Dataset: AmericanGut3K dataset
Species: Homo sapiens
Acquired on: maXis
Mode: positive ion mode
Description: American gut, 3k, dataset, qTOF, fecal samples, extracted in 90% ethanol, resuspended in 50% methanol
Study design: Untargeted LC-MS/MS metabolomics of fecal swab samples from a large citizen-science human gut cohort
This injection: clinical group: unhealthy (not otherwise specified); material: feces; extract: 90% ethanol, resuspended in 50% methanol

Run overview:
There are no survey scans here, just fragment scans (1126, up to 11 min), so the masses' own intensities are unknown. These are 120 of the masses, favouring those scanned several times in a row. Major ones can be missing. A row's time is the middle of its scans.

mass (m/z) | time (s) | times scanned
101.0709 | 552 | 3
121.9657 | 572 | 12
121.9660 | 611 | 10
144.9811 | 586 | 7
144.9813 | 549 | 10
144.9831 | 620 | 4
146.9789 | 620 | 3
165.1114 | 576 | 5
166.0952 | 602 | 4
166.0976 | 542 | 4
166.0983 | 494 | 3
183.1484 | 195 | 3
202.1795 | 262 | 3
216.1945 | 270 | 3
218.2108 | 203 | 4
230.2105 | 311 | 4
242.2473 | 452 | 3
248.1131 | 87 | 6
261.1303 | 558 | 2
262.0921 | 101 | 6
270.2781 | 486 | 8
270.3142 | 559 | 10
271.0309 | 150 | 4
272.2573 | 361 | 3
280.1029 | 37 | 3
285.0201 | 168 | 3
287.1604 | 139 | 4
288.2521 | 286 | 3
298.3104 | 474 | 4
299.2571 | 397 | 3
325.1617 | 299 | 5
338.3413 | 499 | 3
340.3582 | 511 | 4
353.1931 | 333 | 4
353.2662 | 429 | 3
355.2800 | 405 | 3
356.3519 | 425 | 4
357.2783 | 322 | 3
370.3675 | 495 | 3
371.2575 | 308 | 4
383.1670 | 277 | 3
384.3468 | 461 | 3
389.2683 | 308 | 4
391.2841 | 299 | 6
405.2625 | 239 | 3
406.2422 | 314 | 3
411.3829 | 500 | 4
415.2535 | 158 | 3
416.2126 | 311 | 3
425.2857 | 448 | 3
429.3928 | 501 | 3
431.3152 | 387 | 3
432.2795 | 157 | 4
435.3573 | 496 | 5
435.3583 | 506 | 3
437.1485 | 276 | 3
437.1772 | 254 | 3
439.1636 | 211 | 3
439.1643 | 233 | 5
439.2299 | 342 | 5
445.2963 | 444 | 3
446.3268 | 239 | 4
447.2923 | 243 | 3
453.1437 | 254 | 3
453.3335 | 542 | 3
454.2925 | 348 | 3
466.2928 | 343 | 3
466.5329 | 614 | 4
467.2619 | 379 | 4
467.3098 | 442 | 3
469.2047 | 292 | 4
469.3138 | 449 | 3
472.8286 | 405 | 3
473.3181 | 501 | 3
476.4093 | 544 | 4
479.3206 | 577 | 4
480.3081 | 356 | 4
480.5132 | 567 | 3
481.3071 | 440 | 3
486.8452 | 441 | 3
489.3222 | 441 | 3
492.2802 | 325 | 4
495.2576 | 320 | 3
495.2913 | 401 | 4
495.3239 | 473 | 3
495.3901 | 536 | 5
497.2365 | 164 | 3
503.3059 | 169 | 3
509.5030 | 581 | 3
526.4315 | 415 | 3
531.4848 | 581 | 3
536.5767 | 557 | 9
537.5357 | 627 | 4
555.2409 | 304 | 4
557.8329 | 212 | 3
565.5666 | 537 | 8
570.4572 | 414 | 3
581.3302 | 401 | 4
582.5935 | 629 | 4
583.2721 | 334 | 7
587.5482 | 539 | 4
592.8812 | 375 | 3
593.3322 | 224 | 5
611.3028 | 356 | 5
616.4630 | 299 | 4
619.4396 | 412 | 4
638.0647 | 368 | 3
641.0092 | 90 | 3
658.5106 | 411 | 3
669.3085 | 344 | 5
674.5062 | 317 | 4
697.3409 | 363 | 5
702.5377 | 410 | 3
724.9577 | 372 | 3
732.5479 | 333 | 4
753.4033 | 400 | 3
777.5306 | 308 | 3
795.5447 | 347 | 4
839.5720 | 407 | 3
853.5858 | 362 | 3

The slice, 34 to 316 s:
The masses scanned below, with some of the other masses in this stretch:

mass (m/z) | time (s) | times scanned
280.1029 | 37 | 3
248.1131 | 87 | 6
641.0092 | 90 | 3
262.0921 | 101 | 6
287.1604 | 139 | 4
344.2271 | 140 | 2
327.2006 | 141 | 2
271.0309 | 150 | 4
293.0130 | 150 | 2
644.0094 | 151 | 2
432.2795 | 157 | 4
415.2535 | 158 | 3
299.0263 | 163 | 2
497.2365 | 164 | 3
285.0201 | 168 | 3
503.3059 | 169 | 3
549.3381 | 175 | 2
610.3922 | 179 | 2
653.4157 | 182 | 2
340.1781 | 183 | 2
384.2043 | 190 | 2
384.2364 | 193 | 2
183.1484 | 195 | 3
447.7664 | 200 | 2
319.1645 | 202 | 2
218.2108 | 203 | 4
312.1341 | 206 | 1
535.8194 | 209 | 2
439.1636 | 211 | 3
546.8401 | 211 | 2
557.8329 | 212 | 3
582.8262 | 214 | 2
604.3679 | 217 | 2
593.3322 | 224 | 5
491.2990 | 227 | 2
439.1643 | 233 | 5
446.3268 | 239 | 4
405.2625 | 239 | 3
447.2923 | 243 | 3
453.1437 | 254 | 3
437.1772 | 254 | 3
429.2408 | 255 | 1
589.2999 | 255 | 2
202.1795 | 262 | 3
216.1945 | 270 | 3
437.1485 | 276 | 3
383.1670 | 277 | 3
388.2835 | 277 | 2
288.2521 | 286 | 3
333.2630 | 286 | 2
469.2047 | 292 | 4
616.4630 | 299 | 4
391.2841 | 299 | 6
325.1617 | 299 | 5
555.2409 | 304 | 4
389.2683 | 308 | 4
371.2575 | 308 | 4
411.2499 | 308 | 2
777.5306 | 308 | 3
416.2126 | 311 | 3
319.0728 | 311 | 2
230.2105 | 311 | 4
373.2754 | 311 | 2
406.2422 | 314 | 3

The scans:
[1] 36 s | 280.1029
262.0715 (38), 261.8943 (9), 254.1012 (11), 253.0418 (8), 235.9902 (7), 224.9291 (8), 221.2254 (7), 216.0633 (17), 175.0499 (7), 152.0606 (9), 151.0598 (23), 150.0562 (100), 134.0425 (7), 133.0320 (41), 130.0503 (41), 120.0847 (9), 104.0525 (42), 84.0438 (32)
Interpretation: Low-mass fragments fit 130.0503 C5H8NO3+, 84.0438 C4H6NO+. No formula scored well. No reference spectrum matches.

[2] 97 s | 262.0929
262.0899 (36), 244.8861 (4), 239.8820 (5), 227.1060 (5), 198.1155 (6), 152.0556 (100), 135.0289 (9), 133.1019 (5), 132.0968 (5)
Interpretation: Formula candidates: C11H20NO2S2+, score 0.55; C10H16NO7+, score 0.26. If right, neutral C11H19NO2S2, [M+H]+. If C11H20NO2S2+: peaks explained: 152.0556 C5H14NS2+, 135.0289 C5H11S2+, 133.1019 C10H13+. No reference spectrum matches.

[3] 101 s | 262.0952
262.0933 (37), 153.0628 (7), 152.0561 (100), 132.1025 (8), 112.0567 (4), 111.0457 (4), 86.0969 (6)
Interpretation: Low-mass fragments fit 132.1025 C6H14NO2+, 86.0969 C5H12N+. No formula scored well. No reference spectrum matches.

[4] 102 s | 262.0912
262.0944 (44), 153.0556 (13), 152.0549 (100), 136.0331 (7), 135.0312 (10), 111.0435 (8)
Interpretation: Formula candidates: C10H16NO7+, score 0.38. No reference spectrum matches.

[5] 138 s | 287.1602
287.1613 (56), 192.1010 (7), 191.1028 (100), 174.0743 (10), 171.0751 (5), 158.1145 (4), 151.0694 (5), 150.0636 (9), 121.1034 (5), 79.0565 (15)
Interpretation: Formula candidates: C13H23N2O5+, score 0.15. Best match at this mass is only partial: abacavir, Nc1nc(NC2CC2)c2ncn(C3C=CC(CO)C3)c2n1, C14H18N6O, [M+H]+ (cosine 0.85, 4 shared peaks).

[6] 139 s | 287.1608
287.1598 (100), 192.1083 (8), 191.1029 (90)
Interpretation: No formula scored well. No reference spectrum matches.

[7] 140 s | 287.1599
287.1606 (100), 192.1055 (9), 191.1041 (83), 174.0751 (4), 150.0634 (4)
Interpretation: No formula scored well. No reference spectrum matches.

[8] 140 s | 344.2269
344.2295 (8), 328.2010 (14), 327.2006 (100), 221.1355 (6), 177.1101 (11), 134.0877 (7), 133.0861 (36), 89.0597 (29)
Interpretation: Likely heptaethylene glycol, OCCOCCOCCOCCOCCOCCOCCO (C14H30O8, [M+NH4]+). (p = 0.89). Likely class: Organooxygen compounds. A better scan would help confirm this.
Ranked candidates for C14H30O8 [M+NH4]+:
- heptaethylene glycol, OCCOCCOCCOCCOCCOCCOCCO, p=0.89
- something else, p=0.11
Fragment ions:
- m/z 89.0597 C4H9O2+ from *CCOCCO
- m/z 133.0861 C6H13O3+ from *CCOCCOCCO
- m/z 327.2006 C14H31O8+
- m/z 344.2295 precursor

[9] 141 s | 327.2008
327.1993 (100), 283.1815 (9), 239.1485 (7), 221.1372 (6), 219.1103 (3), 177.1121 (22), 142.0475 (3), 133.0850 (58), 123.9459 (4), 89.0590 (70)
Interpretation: Appears at about the same time as scan 8, and the two masses fit one molecule, C14H30O8, as [M+NH4]+ there and [M+H]+ here. C14H30O8, seen as [M+H]+; assigned to heptaethylene glycol, OCCOCCOCCOCCOCCOCCOCCO. (p = 0.93). Likely class: Organooxygen compounds.
Ranked candidates for C14H30O8 [M+H]+:
- heptaethylene glycol, OCCOCCOCCOCCOCCOCCOCCO, p=0.93
- something else, p=0.07
Fragment ions:
- m/z 89.0590 C4H9O2+ from *CCOCCO
- m/z 133.0850 C6H13O3+ from *CCOCCOCCO
- m/z 177.1121 C8H17O4+ from *CCOCCOCCOCCO
- m/z 221.1372 C10H21O5+ from *CCOCCOCCOCCOCCO
- m/z 239.1485 C10H23O6+ from *OCCOCCOCCOCCOCCO
- m/z 327.1993 precursor

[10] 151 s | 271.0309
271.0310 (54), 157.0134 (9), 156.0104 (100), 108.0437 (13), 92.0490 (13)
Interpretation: Level 2: sulfamethizole | C9H10N4O2S2 | [M+H]+ | s1c(C)nnc1NS(=O)(=O)c1ccc(N)cc1.
Fragment ions:
- m/z 92.0490 C6H6N+ from *c1ccc(N)cc1
- m/z 108.0437 C6H6NO+
- m/z 156.0104 C6H6NO2S+ from *S(=O)(=O)c1ccc(N)cc1
- m/z 271.0310 precursor

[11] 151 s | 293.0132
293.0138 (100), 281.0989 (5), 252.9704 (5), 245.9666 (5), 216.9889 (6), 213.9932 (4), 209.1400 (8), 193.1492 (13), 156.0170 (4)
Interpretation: Comes out with scan 10, and together they fit one molecule, C9H10N4O2S2, as [M+H]+ there and [M+Na]+ here. So this ion is probably C9H10N4NaO2S2+.

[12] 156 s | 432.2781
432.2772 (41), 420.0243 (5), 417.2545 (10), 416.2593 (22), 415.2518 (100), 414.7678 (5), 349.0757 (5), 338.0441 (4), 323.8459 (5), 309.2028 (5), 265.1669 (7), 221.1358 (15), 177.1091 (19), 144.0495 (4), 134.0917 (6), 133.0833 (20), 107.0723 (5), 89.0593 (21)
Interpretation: Tentative composition C18H42NO10+. Another ion of the same compound would help confirm this. (p = 0.72).
Fragment ions:
- m/z 89.0593 C4H9O2+
- m/z 415.2518 C18H39O10+
- m/z 432.2772 precursor

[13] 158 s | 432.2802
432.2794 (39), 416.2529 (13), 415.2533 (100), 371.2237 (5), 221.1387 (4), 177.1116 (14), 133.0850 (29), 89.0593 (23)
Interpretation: Likely Nonaethylene glycol, OCCOCCOCCOCCOCCOCCOCCOCCOCCO (C18H38O10, [M+NH4]+). (p = 0.87). Likely class: Organooxygen compounds.
Ranked candidates for C18H38O10 [M+NH4]+:
- Nonaethylene glycol, OCCOCCOCCOCCOCCOCCOCCOCCOCCO, p=0.87
- something else, p=0.13
Fragment ions:
- m/z 89.0593 C4H9O2+ from *CCOCCO
- m/z 133.0850 C6H13O3+ from *CCOCCOCCO
- m/z 177.1116 C8H17O4+ from *CCOCCOCCOCCO
- m/z 221.1387 C10H21O5+ from *CCOCCOCCOCCOCCO
- m/z 415.2533 C18H39O10+
- m/z 432.2794 precursor

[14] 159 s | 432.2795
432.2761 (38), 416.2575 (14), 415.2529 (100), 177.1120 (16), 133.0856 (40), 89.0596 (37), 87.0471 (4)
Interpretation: Likely Nonaethylene glycol, OCCOCCOCCOCCOCCOCCOCCOCCOCCO (C18H38O10, [M+NH4]+). (p = 0.85).
Ranked candidates for C18H38O10 [M+NH4]+:
- Nonaethylene glycol, OCCOCCOCCOCCOCCOCCOCCOCCOCCO, p=0.85
- something else, p=0.15
Fragment ions:
- m/z 89.0596 C4H9O2+ from *CCOCCO
- m/z 133.0856 C6H13O3+ from *CCOCCOCCO
- m/z 177.1120 C8H17O4+ from *CCOCCOCCOCCO
- m/z 415.2529 C18H39O10+
- m/z 432.2761 precursor

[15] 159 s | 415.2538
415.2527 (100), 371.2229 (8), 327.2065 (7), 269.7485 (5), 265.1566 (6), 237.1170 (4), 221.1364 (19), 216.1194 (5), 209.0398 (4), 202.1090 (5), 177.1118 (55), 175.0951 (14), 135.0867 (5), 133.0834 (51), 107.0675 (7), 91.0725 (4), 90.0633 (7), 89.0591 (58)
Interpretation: Comes out with scan 13, and the two masses fit one molecule, C18H38O10, as [M+NH4]+ there and [M+H]+ here. Likely Nonaethylene glycol, OCCOCCOCCOCCOCCOCCOCCOCCOCCO (C18H38O10, [M+H]+). (p = 0.90). Likely class: Organooxygen compounds. A better scan would help confirm this.
Ranked candidates for C18H38O10 [M+H]+:
- Nonaethylene glycol, OCCOCCOCCOCCOCCOCCOCCOCCOCCO, p=0.90
- something else, p=0.10
Fragment ions:
- m/z 89.0591 C4H9O2+ from *CCOCCO
- m/z 175.0951 C8H15O4+
- m/z 177.1118 C8H17O4+ from *CCOCCOCCOCCO
- m/z 415.2527 precursor

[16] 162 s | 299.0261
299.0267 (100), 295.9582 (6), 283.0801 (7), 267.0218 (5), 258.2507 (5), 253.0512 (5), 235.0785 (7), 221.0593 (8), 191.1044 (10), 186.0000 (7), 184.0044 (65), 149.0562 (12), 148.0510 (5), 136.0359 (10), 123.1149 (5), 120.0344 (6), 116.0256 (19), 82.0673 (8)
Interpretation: C10H11N4O3S2+; most likely C10H10N4O3S2 as [M+H]+. No structure assigned. (p = 0.81).
Fragment ions:
- m/z 148.0510 C7H6N3O+
- m/z 184.0044 C5H4N4O2S+•
- m/z 299.0267 precursor

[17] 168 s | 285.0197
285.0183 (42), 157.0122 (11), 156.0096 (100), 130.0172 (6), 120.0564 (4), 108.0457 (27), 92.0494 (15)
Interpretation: Likely Sulfachloropyridazine, Nc1ccc(S(=O)(=O)Nc2ccc(Cl)nn2)cc1 (C10H9ClN4O2S, [M+H]+). (p = 0.89). Likely class: Benzene and substituted derivatives.
Ranked candidates for C10H9ClN4O2S [M+H]+:
- Sulfachloropyridazine, Nc1ccc(S(=O)(=O)Nc2ccc(Cl)nn2)cc1, p=0.89
- Sulfaclozine, Nc1ccc(S(=O)(=O)Nc2cncc(Cl)n2)cc1, p=0.04
- something else, p=0.07
Fragment ions:
- m/z 92.0494 C6H6N+ from *c1ccc(N)cc1
- m/z 130.0172 C4H5ClN3+ from *Nc1ccc(Cl)nn1
- m/z 156.0096 C4H4N4OS+•
- m/z 285.0183 precursor

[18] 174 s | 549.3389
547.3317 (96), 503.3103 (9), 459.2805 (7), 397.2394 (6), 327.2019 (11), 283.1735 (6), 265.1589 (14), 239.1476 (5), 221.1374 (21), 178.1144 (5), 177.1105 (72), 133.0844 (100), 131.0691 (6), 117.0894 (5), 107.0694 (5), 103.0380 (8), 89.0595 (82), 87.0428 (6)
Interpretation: Low-mass fragments fit 107.0694 C4H11O3+, 103.0380 C4H7O3+, 89.0595 C4H9O2+. No formula scored well. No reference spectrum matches.

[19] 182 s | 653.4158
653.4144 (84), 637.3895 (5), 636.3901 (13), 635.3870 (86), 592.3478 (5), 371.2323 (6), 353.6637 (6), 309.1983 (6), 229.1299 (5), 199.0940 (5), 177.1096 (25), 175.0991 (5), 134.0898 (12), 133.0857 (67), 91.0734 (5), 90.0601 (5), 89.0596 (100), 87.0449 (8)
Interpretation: Low-mass fragments fit 89.0596 C4H9O2+, 87.0449 C4H7O2+. No formula scored well. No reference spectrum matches.

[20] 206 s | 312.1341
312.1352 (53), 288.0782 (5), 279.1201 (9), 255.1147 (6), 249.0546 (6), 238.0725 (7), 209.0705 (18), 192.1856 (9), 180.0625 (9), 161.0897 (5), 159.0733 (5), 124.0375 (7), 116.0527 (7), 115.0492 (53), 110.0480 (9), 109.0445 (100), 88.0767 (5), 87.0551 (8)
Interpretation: Low-mass fragments fit 115.0492 C4H7N2O2+, 87.0551 C3H7N2O+. No formula scored well. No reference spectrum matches.

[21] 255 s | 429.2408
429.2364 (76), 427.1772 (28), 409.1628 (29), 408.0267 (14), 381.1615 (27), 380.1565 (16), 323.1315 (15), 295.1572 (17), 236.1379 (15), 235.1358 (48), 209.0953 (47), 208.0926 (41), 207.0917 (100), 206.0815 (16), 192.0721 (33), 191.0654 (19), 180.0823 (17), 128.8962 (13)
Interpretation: Tentative composition C25H29N6O+. A better scan would help confirm this. Some main peaks are unassigned, so the spectrum may be mixed.

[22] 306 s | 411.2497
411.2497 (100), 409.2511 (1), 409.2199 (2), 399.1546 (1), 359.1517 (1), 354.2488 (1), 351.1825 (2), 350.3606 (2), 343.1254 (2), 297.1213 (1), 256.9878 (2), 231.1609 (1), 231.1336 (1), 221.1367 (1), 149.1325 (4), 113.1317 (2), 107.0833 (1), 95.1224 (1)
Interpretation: Tentative composition C24H36NaO4+. A better scan would help confirm this.

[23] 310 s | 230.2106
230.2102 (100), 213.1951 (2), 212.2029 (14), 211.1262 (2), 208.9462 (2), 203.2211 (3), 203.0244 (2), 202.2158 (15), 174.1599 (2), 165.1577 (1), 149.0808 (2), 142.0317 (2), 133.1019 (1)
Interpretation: Composition C13H28NO2+; not identified further. A better scan would help confirm this.

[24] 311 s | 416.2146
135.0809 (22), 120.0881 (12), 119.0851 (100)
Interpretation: Low-mass fragments fit 135.0809 C9H11O+, 119.0851 C9H11+. No formula scored well. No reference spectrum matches.

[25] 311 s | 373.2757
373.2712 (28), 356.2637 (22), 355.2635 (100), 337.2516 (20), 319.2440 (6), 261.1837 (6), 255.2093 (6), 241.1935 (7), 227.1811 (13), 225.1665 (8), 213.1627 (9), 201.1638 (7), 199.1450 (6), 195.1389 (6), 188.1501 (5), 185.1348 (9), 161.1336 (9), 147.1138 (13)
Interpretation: Tentative composition C24H37O3+. (p = 0.83).
Fragment ions:
- m/z 201.1638 C15H21+
- m/z 213.1627 C16H21+
- m/z 241.1935 C18H25+
- m/z 255.2093 C19H27+
- m/z 261.1837 C17H25O2+
- m/z 337.2516 C24H33O+
- m/z 355.2635 C24H35O2+
- m/z 373.2712 precursor

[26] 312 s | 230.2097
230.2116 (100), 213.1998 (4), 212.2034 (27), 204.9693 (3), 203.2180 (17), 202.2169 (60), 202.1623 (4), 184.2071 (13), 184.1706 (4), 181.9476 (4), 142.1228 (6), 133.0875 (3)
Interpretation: C13H28NO2+; most likely C13H27NO2 as [M+H]+. No structure assigned. A better scan would help confirm this. (p = 0.80).
Fragment ions:
- m/z 142.1228 C8H16NO+
- m/z 202.2169 C12H28NO+
- m/z 230.2116 precursor

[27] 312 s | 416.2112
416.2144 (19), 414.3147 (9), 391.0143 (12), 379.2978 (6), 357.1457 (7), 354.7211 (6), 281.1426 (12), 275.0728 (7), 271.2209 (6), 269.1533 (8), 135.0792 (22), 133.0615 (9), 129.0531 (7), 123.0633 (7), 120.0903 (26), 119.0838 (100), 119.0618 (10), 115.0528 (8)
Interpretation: No formula scored well. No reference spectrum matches.

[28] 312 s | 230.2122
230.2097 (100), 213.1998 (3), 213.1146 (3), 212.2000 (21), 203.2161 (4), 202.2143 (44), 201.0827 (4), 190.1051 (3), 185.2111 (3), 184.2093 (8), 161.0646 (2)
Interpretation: Composition C13H28NO2+; not identified further. A better scan would help confirm this.

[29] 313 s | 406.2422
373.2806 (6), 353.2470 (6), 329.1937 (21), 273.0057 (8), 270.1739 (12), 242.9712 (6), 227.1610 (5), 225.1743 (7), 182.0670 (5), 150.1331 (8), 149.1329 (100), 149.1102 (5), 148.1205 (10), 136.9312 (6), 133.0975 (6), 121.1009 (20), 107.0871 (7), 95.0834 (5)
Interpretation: Tentative composition C19H36NO8+. A better scan would help confirm this. (p = 0.79).
Fragment ions:
- m/z 121.1009 C9H13+
- m/z 149.1329 C11H17+
- m/z 329.1937 C17H29O6+

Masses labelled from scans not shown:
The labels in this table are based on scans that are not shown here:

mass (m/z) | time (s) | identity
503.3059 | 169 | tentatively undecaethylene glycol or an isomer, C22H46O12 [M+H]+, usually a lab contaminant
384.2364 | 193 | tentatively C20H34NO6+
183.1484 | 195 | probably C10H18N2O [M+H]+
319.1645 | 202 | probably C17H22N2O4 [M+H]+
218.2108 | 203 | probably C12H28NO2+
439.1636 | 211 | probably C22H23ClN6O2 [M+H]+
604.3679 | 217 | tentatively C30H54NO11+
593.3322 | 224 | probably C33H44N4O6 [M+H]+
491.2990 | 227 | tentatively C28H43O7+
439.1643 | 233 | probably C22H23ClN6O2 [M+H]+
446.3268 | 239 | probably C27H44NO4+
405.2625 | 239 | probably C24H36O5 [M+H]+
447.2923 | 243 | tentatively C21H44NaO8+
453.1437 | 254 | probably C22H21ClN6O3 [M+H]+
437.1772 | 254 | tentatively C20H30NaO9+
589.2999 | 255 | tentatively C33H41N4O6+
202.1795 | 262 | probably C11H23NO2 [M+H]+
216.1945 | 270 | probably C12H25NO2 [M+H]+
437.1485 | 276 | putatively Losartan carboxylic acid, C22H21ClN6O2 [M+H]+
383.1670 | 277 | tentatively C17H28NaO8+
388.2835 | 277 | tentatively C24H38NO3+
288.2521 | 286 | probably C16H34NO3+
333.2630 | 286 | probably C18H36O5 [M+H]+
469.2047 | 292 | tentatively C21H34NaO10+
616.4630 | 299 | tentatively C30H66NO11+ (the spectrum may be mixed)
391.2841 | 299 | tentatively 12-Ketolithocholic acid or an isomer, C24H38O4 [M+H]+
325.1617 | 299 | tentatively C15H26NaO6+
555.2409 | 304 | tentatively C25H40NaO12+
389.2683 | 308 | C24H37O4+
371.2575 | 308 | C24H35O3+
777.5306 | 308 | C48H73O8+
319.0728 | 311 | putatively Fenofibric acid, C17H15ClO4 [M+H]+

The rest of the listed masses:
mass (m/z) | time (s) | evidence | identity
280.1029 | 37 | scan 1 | unlabelled
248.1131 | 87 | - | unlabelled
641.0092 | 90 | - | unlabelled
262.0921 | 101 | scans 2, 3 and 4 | unlabelled
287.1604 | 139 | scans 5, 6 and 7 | unlabelled
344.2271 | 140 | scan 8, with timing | probably [M+NH4]+ of the molecule that gives 327.2006 (heptaethylene glycol), usually a lab contaminant
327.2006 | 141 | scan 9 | heptaethylene glycol, C14H30O8 [M+H]+, usually a lab contaminant
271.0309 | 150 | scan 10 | putatively sulfamethizole, C9H10N4O2S2 [M+H]+, often an added standard
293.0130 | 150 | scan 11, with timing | probably [M+Na]+ of the molecule that gives 271.0309 (putatively sulfamethizole), often an added standard
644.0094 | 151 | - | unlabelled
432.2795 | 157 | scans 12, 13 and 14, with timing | probably [M+NH4]+ of the molecule that gives 415.2535 (likely Nonaethylene glycol), usually a lab contaminant
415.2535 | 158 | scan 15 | likely Nonaethylene glycol, C18H38O10 [M+H]+, usually a lab contaminant
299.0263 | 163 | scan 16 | probably C10H10N4O3S2 [M+H]+
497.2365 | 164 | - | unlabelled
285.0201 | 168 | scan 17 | likely Sulfachloropyridazine, C10H9ClN4O2S [M+H]+, often an added standard
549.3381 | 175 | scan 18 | unlabelled
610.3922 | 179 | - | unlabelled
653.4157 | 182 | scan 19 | unlabelled
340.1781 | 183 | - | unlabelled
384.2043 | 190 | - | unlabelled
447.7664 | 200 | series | probably an ethoxylated polymer, one of a series with steps of C2H4O
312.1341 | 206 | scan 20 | unlabelled
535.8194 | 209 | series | probably an ethoxylated polymer, one of a series with steps of C2H4O
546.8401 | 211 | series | probably an ethoxylated polymer, one of a series with steps of C2H4O
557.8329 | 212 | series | probably an ethoxylated polymer, one of a series with steps of C2H4O
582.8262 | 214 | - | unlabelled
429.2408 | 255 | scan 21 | tentatively C25H29N6O+ (the spectrum may be mixed)
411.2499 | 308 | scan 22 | tentatively C24H36NaO4+
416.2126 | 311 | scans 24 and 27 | unlabelled
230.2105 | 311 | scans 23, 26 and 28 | probably C13H27NO2 [M+H]+
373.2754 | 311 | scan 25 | tentatively C24H37O3+
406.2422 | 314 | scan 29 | tentatively C19H36NO8+

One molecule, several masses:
- At 141 s, 2 masses probably come from one molecule, heptaethylene glycol (C14H30O8), usually a lab contaminant: 327.2006 [M+H]+ and 344.2271 [M+NH4]+.
- At 150 s, 2 masses probably come from one molecule, putatively sulfamethizole (C9H10N4O2S2), often an added standard: 271.0309 [M+H]+ and 293.0130 [M+Na]+.
- At 158 s, 2 masses probably come from one molecule, likely Nonaethylene glycol (C18H38O10), usually a lab contaminant: 415.2535 [M+H]+ and 432.2795 [M+NH4]+.